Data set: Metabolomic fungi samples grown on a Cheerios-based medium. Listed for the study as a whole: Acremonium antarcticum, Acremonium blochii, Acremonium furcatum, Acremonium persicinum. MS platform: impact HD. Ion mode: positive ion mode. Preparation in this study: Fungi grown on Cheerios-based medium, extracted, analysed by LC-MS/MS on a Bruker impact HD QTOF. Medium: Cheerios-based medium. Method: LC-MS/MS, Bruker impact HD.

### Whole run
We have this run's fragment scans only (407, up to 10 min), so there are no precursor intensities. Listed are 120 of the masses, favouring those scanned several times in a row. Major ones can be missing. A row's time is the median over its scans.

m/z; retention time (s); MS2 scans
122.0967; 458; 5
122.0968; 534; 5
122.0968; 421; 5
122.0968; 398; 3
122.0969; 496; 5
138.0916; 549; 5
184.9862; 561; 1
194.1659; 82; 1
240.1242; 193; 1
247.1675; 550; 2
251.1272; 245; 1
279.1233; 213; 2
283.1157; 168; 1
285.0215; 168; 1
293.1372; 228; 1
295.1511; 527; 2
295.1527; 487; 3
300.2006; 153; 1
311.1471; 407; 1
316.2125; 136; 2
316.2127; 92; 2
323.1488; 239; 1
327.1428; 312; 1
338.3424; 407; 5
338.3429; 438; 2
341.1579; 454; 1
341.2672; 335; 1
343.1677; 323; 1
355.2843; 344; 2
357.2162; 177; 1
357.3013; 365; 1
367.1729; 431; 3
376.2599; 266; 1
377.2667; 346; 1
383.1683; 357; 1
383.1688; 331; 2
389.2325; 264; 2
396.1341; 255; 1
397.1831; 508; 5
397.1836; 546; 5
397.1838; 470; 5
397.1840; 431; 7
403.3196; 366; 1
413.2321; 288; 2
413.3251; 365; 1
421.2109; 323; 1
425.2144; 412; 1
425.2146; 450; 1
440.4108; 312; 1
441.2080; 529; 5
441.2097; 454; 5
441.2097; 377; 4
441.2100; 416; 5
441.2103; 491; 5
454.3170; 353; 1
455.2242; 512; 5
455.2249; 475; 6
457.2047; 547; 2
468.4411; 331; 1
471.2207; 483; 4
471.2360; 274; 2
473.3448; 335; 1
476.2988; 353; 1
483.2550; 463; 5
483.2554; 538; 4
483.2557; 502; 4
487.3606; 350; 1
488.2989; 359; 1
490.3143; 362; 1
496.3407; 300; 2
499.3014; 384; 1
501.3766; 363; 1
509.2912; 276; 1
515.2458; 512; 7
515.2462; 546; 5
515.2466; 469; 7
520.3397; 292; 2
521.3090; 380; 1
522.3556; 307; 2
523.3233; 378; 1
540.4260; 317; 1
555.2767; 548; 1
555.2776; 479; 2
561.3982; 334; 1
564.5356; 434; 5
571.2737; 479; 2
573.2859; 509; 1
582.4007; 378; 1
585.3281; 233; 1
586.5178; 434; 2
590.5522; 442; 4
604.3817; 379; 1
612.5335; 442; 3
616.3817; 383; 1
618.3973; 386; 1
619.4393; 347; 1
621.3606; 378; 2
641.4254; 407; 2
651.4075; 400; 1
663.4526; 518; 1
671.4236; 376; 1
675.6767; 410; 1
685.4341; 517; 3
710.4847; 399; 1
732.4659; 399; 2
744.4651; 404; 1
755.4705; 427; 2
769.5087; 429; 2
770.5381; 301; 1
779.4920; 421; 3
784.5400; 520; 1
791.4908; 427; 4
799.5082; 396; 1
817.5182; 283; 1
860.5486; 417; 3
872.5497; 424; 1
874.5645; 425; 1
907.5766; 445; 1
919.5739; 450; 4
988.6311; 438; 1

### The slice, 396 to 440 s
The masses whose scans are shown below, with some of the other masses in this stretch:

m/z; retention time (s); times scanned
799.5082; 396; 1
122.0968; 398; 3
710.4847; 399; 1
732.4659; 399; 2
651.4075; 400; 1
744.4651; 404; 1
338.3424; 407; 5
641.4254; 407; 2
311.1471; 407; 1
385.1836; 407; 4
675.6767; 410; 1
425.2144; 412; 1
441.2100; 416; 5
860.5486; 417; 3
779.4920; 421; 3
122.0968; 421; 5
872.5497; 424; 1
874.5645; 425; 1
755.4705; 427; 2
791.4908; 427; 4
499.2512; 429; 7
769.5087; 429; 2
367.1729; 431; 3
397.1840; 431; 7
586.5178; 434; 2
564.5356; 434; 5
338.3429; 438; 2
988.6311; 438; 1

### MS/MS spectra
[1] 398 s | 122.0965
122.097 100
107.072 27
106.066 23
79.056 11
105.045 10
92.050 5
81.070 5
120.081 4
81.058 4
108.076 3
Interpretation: C8H12N+; most likely C8H11N as [M+H]+. No structure assigned.
Possible structures for C8H11N [M+H]+ (probability): 2,4,6-Trimethylpyridine, Cc1cc(C)nc(C)c1 (21%); 3,5-Xylidine, Cc1cc(C)cc(N)c1 (4%); 2,3-Xylidine, Cc1cccc(N)c1C (3%); 2,4-Dimethylaniline, Cc1ccc(N)c(C)c1 (3%); not listed (69%)
Assigned peaks: m/z 122.097 precursor; m/z 106.066 C7H8N+ loss of CH4; m/z 92.050 C6H6N+ loss of C2H6; m/z 81.070 C6H9+ loss of C2H3N; m/z 79.056 C6H7+ loss of C2H5N

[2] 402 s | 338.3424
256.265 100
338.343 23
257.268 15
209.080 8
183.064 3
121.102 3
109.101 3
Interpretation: C22H44NO+; most likely C22H43NO as [M+H]+. No structure assigned.
Possible structures for C22H43NO [M+H]+ (probability): N-cyclohexylhexadecanamide, CCCCCCCCCCCCCCCC(=O)NC1CCCCC1 (41%); not listed (59%)
Assigned peaks: m/z 338.343 precursor; m/z 256.265 C16H34NO+ loss of C6H10

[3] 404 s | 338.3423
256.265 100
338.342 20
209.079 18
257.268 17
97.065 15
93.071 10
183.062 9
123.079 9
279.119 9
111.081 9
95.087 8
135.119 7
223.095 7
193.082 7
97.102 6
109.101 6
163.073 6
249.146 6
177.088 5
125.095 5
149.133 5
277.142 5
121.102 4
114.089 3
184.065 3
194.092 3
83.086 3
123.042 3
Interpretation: C22H44NO+; most likely C22H43NO as [M+H]+. No structure assigned.
Assigned peaks: m/z 338.342 precursor; m/z 256.265 C16H34NO+ loss of C6H10; m/z 149.133 C11H17+; m/z 135.119 C10H15+; m/z 125.095 C8H13O+; m/z 123.079 C8H11O+; m/z 121.102 C9H13+; m/z 111.081 C7H11O+; m/z 109.101 C8H13+; m/z 97.102 C7H13+; m/z 97.065 C6H9O+; m/z 95.087 C7H11+; m/z 93.071 C7H9+

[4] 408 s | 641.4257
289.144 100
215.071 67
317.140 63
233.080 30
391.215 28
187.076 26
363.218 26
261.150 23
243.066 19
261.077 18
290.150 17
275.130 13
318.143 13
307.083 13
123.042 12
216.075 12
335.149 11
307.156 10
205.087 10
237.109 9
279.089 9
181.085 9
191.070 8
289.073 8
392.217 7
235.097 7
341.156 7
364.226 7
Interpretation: Tentative composition C35H61O10+. This ion alone may not settle the call.
Assigned peaks: m/z 363.218 C21H31O5+; m/z 341.156 C24H21O2+; m/z 335.149 C18H23O6+; m/z 317.140 C18H21O5+; m/z 307.156 C17H23O5+; m/z 307.083 C15H15O7+; m/z 289.144 C17H21O4+; m/z 289.073 C15H13O6+; m/z 279.089 C14H15O6+; m/z 275.130 C16H19O4+; m/z 261.150 C16H21O3+; m/z 261.077 C14H13O5+; m/z 243.066 C14H11O4+; m/z 235.097 C13H15O4+; m/z 233.080 C13H13O4+; m/z 215.071 C13H11O3+; m/z 205.087 C12H13O3+; m/z 191.070 C11H11O3+; m/z 187.076 C12H11O2+

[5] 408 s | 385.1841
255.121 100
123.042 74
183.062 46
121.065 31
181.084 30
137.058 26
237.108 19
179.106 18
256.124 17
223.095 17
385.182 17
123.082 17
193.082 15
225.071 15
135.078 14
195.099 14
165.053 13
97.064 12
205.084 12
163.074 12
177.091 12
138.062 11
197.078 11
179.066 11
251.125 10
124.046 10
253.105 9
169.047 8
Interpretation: Tentative composition C17H30NaO8+.
Assigned peaks: m/z 385.182 precursor; m/z 253.105 C11H18NaO5+; m/z 251.125 C12H20NaO4+; m/z 223.095 C10H16NaO4+; m/z 205.084 C10H14NaO3+; m/z 193.082 C9H14NaO3+; m/z 183.062 C7H12NaO4+; m/z 169.047 C6H10NaO4+; m/z 165.053 C7H10NaO3+; m/z 163.074 C8H12NaO2+; m/z 135.078 C7H12NaO+; m/z 123.082 C8H11O+; m/z 121.065 C8H9O+; m/z 97.064 C6H9O+

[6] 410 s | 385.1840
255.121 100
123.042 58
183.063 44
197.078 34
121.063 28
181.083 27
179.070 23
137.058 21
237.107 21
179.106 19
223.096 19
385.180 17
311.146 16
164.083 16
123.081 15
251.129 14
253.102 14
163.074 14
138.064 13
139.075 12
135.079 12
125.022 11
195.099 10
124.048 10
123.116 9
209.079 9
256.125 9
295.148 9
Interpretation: Tentative composition C17H30NaO8+.
Assigned peaks: m/z 311.146 C14H24NaO6+ loss of C3H6O2; m/z 251.129 C14H19O4+; m/z 223.096 C10H16NaO4+; m/z 183.063 C7H12NaO4+; m/z 163.074 C8H12NaO2+; m/z 135.079 C7H12NaO+; m/z 123.081 C8H11O+; m/z 121.063 C6H10NaO+

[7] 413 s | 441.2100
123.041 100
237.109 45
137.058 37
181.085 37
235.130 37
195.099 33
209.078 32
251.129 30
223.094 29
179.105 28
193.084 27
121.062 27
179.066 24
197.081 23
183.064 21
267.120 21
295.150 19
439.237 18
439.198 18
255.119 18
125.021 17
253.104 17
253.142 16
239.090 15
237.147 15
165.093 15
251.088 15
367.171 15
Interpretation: C20H34NaO9+; most likely C20H34O9 as [M+Na]+. No structure assigned. This scan alone may not settle the call.
Assigned peaks: m/z 367.171 C17H28NaO7+ loss of C3H6O2; m/z 295.150 C14H24NaO5+; m/z 267.120 C12H20NaO5+; m/z 253.104 C11H18NaO5+; m/z 251.129 C14H19O4+; m/z 251.088 C11H16NaO5+; m/z 239.090 C10H16NaO5+; m/z 235.130 C12H20NaO3+; m/z 223.094 C10H16NaO4+; m/z 193.084 C9H14NaO3+; m/z 183.064 C7H12NaO4+; m/z 179.105 C9H16NaO2+; m/z 165.093 C10H13O2+; m/z 125.021 C4H6NaO3+; m/z 121.062 C6H10NaO+

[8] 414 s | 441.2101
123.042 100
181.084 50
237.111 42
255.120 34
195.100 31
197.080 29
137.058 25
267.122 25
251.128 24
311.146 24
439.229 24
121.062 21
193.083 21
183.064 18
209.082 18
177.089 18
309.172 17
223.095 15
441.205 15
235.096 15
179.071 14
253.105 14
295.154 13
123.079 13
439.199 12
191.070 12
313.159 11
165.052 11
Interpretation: C20H34NaO9+; most likely C20H34O9 as [M+Na]+. No structure assigned. This scan alone may not settle the call.
Assigned peaks: m/z 311.146 C14H24NaO6+; m/z 253.105 C11H18NaO5+; m/z 193.083 C9H14NaO3+; m/z 183.064 C7H12NaO4+; m/z 177.089 C9H14NaO2+; m/z 165.052 C7H10NaO3+; m/z 123.079 C6H12NaO+; m/z 121.062 C6H10NaO+

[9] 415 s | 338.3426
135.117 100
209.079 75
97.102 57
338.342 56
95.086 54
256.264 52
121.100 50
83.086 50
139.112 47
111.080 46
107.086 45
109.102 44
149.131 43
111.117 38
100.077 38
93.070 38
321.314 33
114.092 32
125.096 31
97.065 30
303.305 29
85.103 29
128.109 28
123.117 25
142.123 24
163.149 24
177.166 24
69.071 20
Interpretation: C22H44NO+; most likely C22H43NO as [M+H]+. No structure assigned.
Assigned peaks: m/z 338.342 precursor; m/z 321.314 C22H41O+ loss of NH3; m/z 303.305 C22H39+ loss of H2O + NH3; m/z 256.264 C16H34NO+ loss of C6H10; m/z 177.166 C13H21+; m/z 163.149 C12H19+; m/z 142.123 C8H16NO+; m/z 139.112 C9H15O+; m/z 135.117 C10H15+; m/z 128.109 C7H14NO+; m/z 125.096 C8H13O+; m/z 123.117 C9H15+; m/z 121.100 C9H13+; m/z 114.092 C6H12NO+; m/z 111.117 C8H15+; m/z 111.080 C7H11O+; m/z 109.102 C8H13+; m/z 107.086 C8H11+; m/z 100.077 C5H10NO+; m/z 97.102 C7H13+; m/z 97.065 C6H9O+; m/z 95.086 C7H11+; m/z 93.070 C7H9+; m/z 83.086 C6H11+; m/z 69.071 C5H9+

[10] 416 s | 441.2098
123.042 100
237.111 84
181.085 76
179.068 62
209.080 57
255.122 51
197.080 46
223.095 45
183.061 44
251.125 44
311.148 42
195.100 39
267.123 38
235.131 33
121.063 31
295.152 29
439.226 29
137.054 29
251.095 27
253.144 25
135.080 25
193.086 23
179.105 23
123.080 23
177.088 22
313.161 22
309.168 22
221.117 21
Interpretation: C20H34NaO9+; most likely C20H34O9 as [M+Na]+. No structure assigned. This scan alone may not settle the call.
Assigned peaks: m/z 313.161 C14H26NaO6+; m/z 309.168 C15H26NaO5+; m/z 295.152 C14H24NaO5+; m/z 251.125 C12H20NaO4+; m/z 235.131 C12H20NaO3+; m/z 223.095 C10H16NaO4+; m/z 179.105 C9H16NaO2+; m/z 177.088 C9H14NaO2+; m/z 135.080 C9H11O+; m/z 121.063 C6H10NaO+

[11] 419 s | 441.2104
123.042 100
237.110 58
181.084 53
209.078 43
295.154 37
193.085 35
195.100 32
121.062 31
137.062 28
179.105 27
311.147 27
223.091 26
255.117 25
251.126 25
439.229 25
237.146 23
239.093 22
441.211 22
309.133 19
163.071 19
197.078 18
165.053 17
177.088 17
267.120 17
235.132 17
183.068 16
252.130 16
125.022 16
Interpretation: C20H34NaO9+; most likely C20H34O9 as [M+Na]+. No structure assigned. This scan alone may not settle the call.
Assigned peaks: m/z 441.211 precursor; m/z 309.133 C14H22NaO6+; m/z 267.120 C12H20NaO5+; m/z 239.093 C12H15O5+; m/z 237.146 C12H22NaO3+; m/z 193.085 C9H14NaO3+; m/z 179.105 C9H16NaO2+; m/z 177.088 C9H14NaO2+; m/z 165.053 C7H10NaO3+; m/z 125.022 C4H6NaO3+; m/z 121.062 C6H10NaO+

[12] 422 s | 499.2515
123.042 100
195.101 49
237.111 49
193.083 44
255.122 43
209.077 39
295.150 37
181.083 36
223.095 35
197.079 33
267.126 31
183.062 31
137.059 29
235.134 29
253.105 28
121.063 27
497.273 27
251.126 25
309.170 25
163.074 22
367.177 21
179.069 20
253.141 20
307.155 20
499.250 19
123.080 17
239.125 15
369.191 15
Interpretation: Tentative formulas, best first: C23H40NaO10+, score 0.09.

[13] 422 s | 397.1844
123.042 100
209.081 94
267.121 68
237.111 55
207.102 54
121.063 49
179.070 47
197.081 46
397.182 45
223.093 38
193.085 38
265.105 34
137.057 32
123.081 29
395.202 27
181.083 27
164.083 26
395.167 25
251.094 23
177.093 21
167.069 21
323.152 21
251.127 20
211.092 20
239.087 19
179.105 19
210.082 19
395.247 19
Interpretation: C18H30NaO8+; most likely C18H30O8 as [M+Na]+. No structure assigned.
Assigned peaks: m/z 397.182 precursor; m/z 323.152 C17H23O6+; m/z 265.105 C12H18NaO5+; m/z 251.127 C12H20NaO4+; m/z 223.093 C10H16NaO4+; m/z 179.105 C9H16NaO2+; m/z 177.093 C11H13O2+; m/z 123.081 C8H11O+; m/z 121.063 C6H10NaO+

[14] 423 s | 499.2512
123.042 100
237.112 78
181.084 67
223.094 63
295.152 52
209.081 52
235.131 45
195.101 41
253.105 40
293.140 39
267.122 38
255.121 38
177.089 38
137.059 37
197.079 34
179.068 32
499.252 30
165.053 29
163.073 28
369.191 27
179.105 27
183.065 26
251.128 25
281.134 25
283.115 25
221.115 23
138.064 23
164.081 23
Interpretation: Tentative formulas, best first: C23H40NaO10+, score 0.13.

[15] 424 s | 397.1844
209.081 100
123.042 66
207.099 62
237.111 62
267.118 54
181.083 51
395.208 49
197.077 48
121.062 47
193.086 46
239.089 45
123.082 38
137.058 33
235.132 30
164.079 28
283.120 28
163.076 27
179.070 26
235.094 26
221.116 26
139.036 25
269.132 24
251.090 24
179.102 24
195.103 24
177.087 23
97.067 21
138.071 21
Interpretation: C18H30NaO8+; most likely C18H30O8 as [M+Na]+. No structure assigned. This scan alone may not settle the call.
Assigned peaks: m/z 283.120 C14H19O6+; m/z 251.090 C11H16NaO5+; m/z 239.089 C10H16NaO5+; m/z 235.132 C12H20NaO3+; m/z 235.094 C11H16NaO4+; m/z 207.099 C10H16NaO3+; m/z 193.086 C11H13O3+; m/z 163.076 C10H11O2+; m/z 139.036 C5H8NaO3+; m/z 123.082 C8H11O+; m/z 121.062 C6H10NaO+; m/z 97.067 C6H9O+

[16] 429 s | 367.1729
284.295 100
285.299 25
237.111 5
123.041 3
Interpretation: Tentative composition C19H27O7+. This scan alone may not settle the call. Much of the strong signal is not assigned to this ion.

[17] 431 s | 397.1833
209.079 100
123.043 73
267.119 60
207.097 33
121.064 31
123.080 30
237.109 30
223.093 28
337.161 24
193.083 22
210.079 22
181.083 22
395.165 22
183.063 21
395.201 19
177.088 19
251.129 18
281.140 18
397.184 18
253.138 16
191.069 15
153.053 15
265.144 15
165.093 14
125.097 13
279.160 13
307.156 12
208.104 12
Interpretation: Tentative composition C20H29O8+. This scan alone may not settle the call. Much of the strong signal is not assigned to this ion.

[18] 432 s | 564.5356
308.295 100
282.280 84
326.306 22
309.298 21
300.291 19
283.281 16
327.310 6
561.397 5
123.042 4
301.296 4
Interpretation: C36H70NO3+; most likely C36H69NO3 as [M+H]+. No structure assigned.
Possible structures for C36H69NO3 [M+H]+ (probability): CCCCCCCCC=CCCCCCCCC(=O)OCCNC(=O)CCCCCCCCCCCCCCC (in silico) (10%); CCCCCCCCC=CCCCCCCCC(=O)NCCOC(=O)CCCCCCCCCCCCCCC (in silico) (9%); N-hexadecanoyl-N-(2-hydroxyethyl)octadec-9-enamide, CCCCCCCCC=CCCCCCCCC(=O)N(CCO)C(=O)CCCCCCCCCCCCCCC (5%); not listed (76%)
Assigned peaks: m/z 326.306 C20H40NO2+; m/z 308.295 C20H38NO+; m/z 300.291 C18H38NO2+; m/z 282.280 C18H36NO+

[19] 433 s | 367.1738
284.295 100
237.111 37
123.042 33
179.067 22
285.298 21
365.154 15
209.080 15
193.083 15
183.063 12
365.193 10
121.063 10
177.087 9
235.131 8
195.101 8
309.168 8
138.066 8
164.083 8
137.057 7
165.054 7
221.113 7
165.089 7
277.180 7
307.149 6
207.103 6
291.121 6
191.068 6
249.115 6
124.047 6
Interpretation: Tentative composition C19H27O7+. This scan alone may not settle the call. Much of the strong signal is not assigned to this ion.

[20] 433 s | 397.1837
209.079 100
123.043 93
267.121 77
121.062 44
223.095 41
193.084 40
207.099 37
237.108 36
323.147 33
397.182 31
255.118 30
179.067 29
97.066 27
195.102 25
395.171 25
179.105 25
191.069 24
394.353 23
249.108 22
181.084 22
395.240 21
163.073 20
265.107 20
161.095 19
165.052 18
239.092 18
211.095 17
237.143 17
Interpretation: C18H30NaO8+; most likely C18H30O8 as [M+Na]+. No structure assigned. This scan alone may not settle the call.
Assigned peaks: m/z 397.182 precursor; m/z 323.147 C15H24NaO6+ loss of C3H6O2; m/z 267.121 C12H20NaO5+; m/z 265.107 C12H18NaO5+; m/z 249.108 C12H18NaO4+; m/z 239.092 C12H15O5+; m/z 223.095 C10H16NaO4+; m/z 207.099 C10H16NaO3+; m/z 193.084 C9H14NaO3+; m/z 191.069 C9H12NaO3+; m/z 179.105 C9H16NaO2+; m/z 165.052 C7H10NaO3+; m/z 163.073 C8H12NaO2+; m/z 121.062 C6H10NaO+; m/z 97.066 C6H9O+

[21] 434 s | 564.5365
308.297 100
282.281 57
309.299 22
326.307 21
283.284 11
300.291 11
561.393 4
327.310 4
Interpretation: C36H70NO3+; most likely C36H69NO3 as [M+H]+. No structure assigned.
Possible structures for C36H69NO3 [M+H]+ (probability): CCCCCCCCC=CCCCCCCCC(=O)OCCNC(=O)CCCCCCCCCCCCCCC (in silico) (10%); CCCCCCCCC=CCCCCCCCC(=O)NCCOC(=O)CCCCCCCCCCCCCCC (in silico) (9%); N-hexadecanoyl-N-(2-hydroxyethyl)octadec-9-enamide, CCCCCCCCC=CCCCCCCCC(=O)N(CCO)C(=O)CCCCCCCCCCCCCCC (5%); not listed (76%)
Assigned peaks: m/z 326.307 C20H40NO2+; m/z 308.297 C20H38NO+; m/z 300.291 C18H38NO2+; m/z 282.281 C18H36NO+

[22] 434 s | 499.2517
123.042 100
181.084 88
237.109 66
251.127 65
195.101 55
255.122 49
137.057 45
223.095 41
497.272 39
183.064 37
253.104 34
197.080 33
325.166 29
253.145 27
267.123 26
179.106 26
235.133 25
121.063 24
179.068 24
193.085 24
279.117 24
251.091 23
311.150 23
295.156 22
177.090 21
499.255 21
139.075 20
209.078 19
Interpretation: Tentative formulas, best first: C23H40NaO10+, score 0.11.

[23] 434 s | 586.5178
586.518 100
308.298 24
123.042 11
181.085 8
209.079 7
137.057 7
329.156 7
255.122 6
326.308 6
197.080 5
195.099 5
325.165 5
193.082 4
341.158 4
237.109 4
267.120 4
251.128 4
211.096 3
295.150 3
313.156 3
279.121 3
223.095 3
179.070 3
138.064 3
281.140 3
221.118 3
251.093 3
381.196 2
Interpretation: Elutes with scan 18, and together they fit one molecule, C36H69NO3, as [M+H]+ there and [M+Na]+ here. Going by this scan only: Tentative composition C38H68NO3+. This scan alone may not settle the call.

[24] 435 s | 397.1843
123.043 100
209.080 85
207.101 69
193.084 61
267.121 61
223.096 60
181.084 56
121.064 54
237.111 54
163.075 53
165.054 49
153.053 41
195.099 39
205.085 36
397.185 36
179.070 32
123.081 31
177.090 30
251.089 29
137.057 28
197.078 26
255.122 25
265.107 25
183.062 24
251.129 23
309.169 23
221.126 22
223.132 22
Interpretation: C18H30NaO8+; most likely C18H30O8 as [M+Na]+. No structure assigned. This scan alone may not settle the call.
Assigned peaks: m/z 397.185 precursor; m/z 267.121 C12H20NaO5+; m/z 265.107 C12H18NaO5+; m/z 251.129 C14H19O4+; m/z 251.089 C11H16NaO5+; m/z 193.084 C9H14NaO3+; m/z 183.062 C7H12NaO4+; m/z 153.053 C6H10NaO3+; m/z 123.081 C8H11O+

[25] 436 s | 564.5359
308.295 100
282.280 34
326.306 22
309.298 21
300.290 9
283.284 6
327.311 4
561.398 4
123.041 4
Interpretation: C36H70NO3+; most likely C36H69NO3 as [M+H]+. No structure assigned. Class: Fatty Acyls.
Possible structures for C36H69NO3 [M+H]+ (probability): CCCCCCCCC=CCCCCCCCC(=O)OCCNC(=O)CCCCCCCCCCCCCCC (in silico) (10%); CCCCCCCCC=CCCCCCCCC(=O)NCCOC(=O)CCCCCCCCCCCCCCC (in silico) (9%); N-hexadecanoyl-N-(2-hydroxyethyl)octadec-9-enamide, CCCCCCCCC=CCCCCCCCC(=O)N(CCO)C(=O)CCCCCCCCCCCCCCC (5%); not listed (76%)
Assigned peaks: m/z 326.306 C20H40NO2+; m/z 308.295 C20H38NO+; m/z 300.290 C18H38NO2+; m/z 282.280 C18H36NO+

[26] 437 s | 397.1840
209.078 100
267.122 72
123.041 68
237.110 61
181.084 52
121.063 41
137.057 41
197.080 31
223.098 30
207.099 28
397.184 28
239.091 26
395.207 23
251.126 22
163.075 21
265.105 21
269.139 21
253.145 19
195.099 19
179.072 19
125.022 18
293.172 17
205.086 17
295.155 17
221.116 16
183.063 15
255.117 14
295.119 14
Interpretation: C18H30NaO8+; most likely C18H30O8 as [M+Na]+. No structure assigned. This scan alone may not settle the call.
Assigned peaks: m/z 397.184 precursor; m/z 293.172 C15H26NaO4+; m/z 265.105 C12H18NaO5+; m/z 253.145 C14H21O4+; m/z 251.126 C12H20NaO4+; m/z 223.098 C12H15O4+; m/z 207.099 C10H16NaO3+; m/z 183.063 C7H12NaO4+; m/z 121.063 C6H10NaO+

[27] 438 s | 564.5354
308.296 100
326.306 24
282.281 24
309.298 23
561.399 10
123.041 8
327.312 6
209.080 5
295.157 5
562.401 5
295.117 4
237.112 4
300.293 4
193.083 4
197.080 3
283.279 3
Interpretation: C36H70NO3+; most likely C36H69NO3 as [M+H]+. No structure assigned.
Possible structures for C36H69NO3 [M+H]+ (probability): CCCCCCCCC=CCCCCCCCC(=O)OCCNC(=O)CCCCCCCCCCCCCCC (in silico) (10%); CCCCCCCCC=CCCCCCCCC(=O)NCCOC(=O)CCCCCCCCCCCCCCC (in silico) (9%); N-hexadecanoyl-N-(2-hydroxyethyl)octadec-9-enamide, CCCCCCCCC=CCCCCCCCC(=O)N(CCO)C(=O)CCCCCCCCCCCCCCC (5%); not listed (76%)
Assigned peaks: m/z 326.306 C20H40NO2+; m/z 308.296 C20H38NO+; m/z 282.281 C18H36NO+

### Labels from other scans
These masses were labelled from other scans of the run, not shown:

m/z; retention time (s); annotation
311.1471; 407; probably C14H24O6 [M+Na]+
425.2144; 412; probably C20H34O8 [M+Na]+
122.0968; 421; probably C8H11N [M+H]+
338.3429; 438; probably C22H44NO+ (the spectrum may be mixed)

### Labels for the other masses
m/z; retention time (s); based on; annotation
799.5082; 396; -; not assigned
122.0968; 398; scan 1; probably C8H11N [M+H]+
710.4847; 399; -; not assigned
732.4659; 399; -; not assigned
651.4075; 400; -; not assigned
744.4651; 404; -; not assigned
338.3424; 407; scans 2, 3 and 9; probably C22H43NO [M+H]+
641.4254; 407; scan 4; tentatively C35H61O10+
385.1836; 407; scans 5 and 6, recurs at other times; tentatively C17H30NaO8+ (perhaps background, or a peak's tail)
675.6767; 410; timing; probably [2M+H]+ of the molecule that gives 338.3424 (C22H43NO)
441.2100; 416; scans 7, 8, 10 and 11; probably C20H34O9 [M+Na]+
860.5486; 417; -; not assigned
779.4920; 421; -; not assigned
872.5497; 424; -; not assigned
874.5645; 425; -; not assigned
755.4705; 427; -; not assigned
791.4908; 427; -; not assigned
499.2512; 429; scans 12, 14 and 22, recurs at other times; not assigned (perhaps background, or a peak's tail)
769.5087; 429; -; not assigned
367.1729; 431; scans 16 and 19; tentatively C19H27O7+ (the spectrum may be mixed)
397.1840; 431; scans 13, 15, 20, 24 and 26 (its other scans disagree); probably C18H30O8 [M+Na]+
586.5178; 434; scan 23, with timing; tentatively C38H68NO3+, though it may just be [M+Na]+ of the molecule that gives 564.5356 (C36H69NO3)
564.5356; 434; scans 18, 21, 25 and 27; probably C36H69NO3 [M+H]+
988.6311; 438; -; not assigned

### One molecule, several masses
- At 407 s, 2 masses probably come from one molecule, C22H43NO: 338.3424 [M+H]+ and 675.6767 [2M+H]+.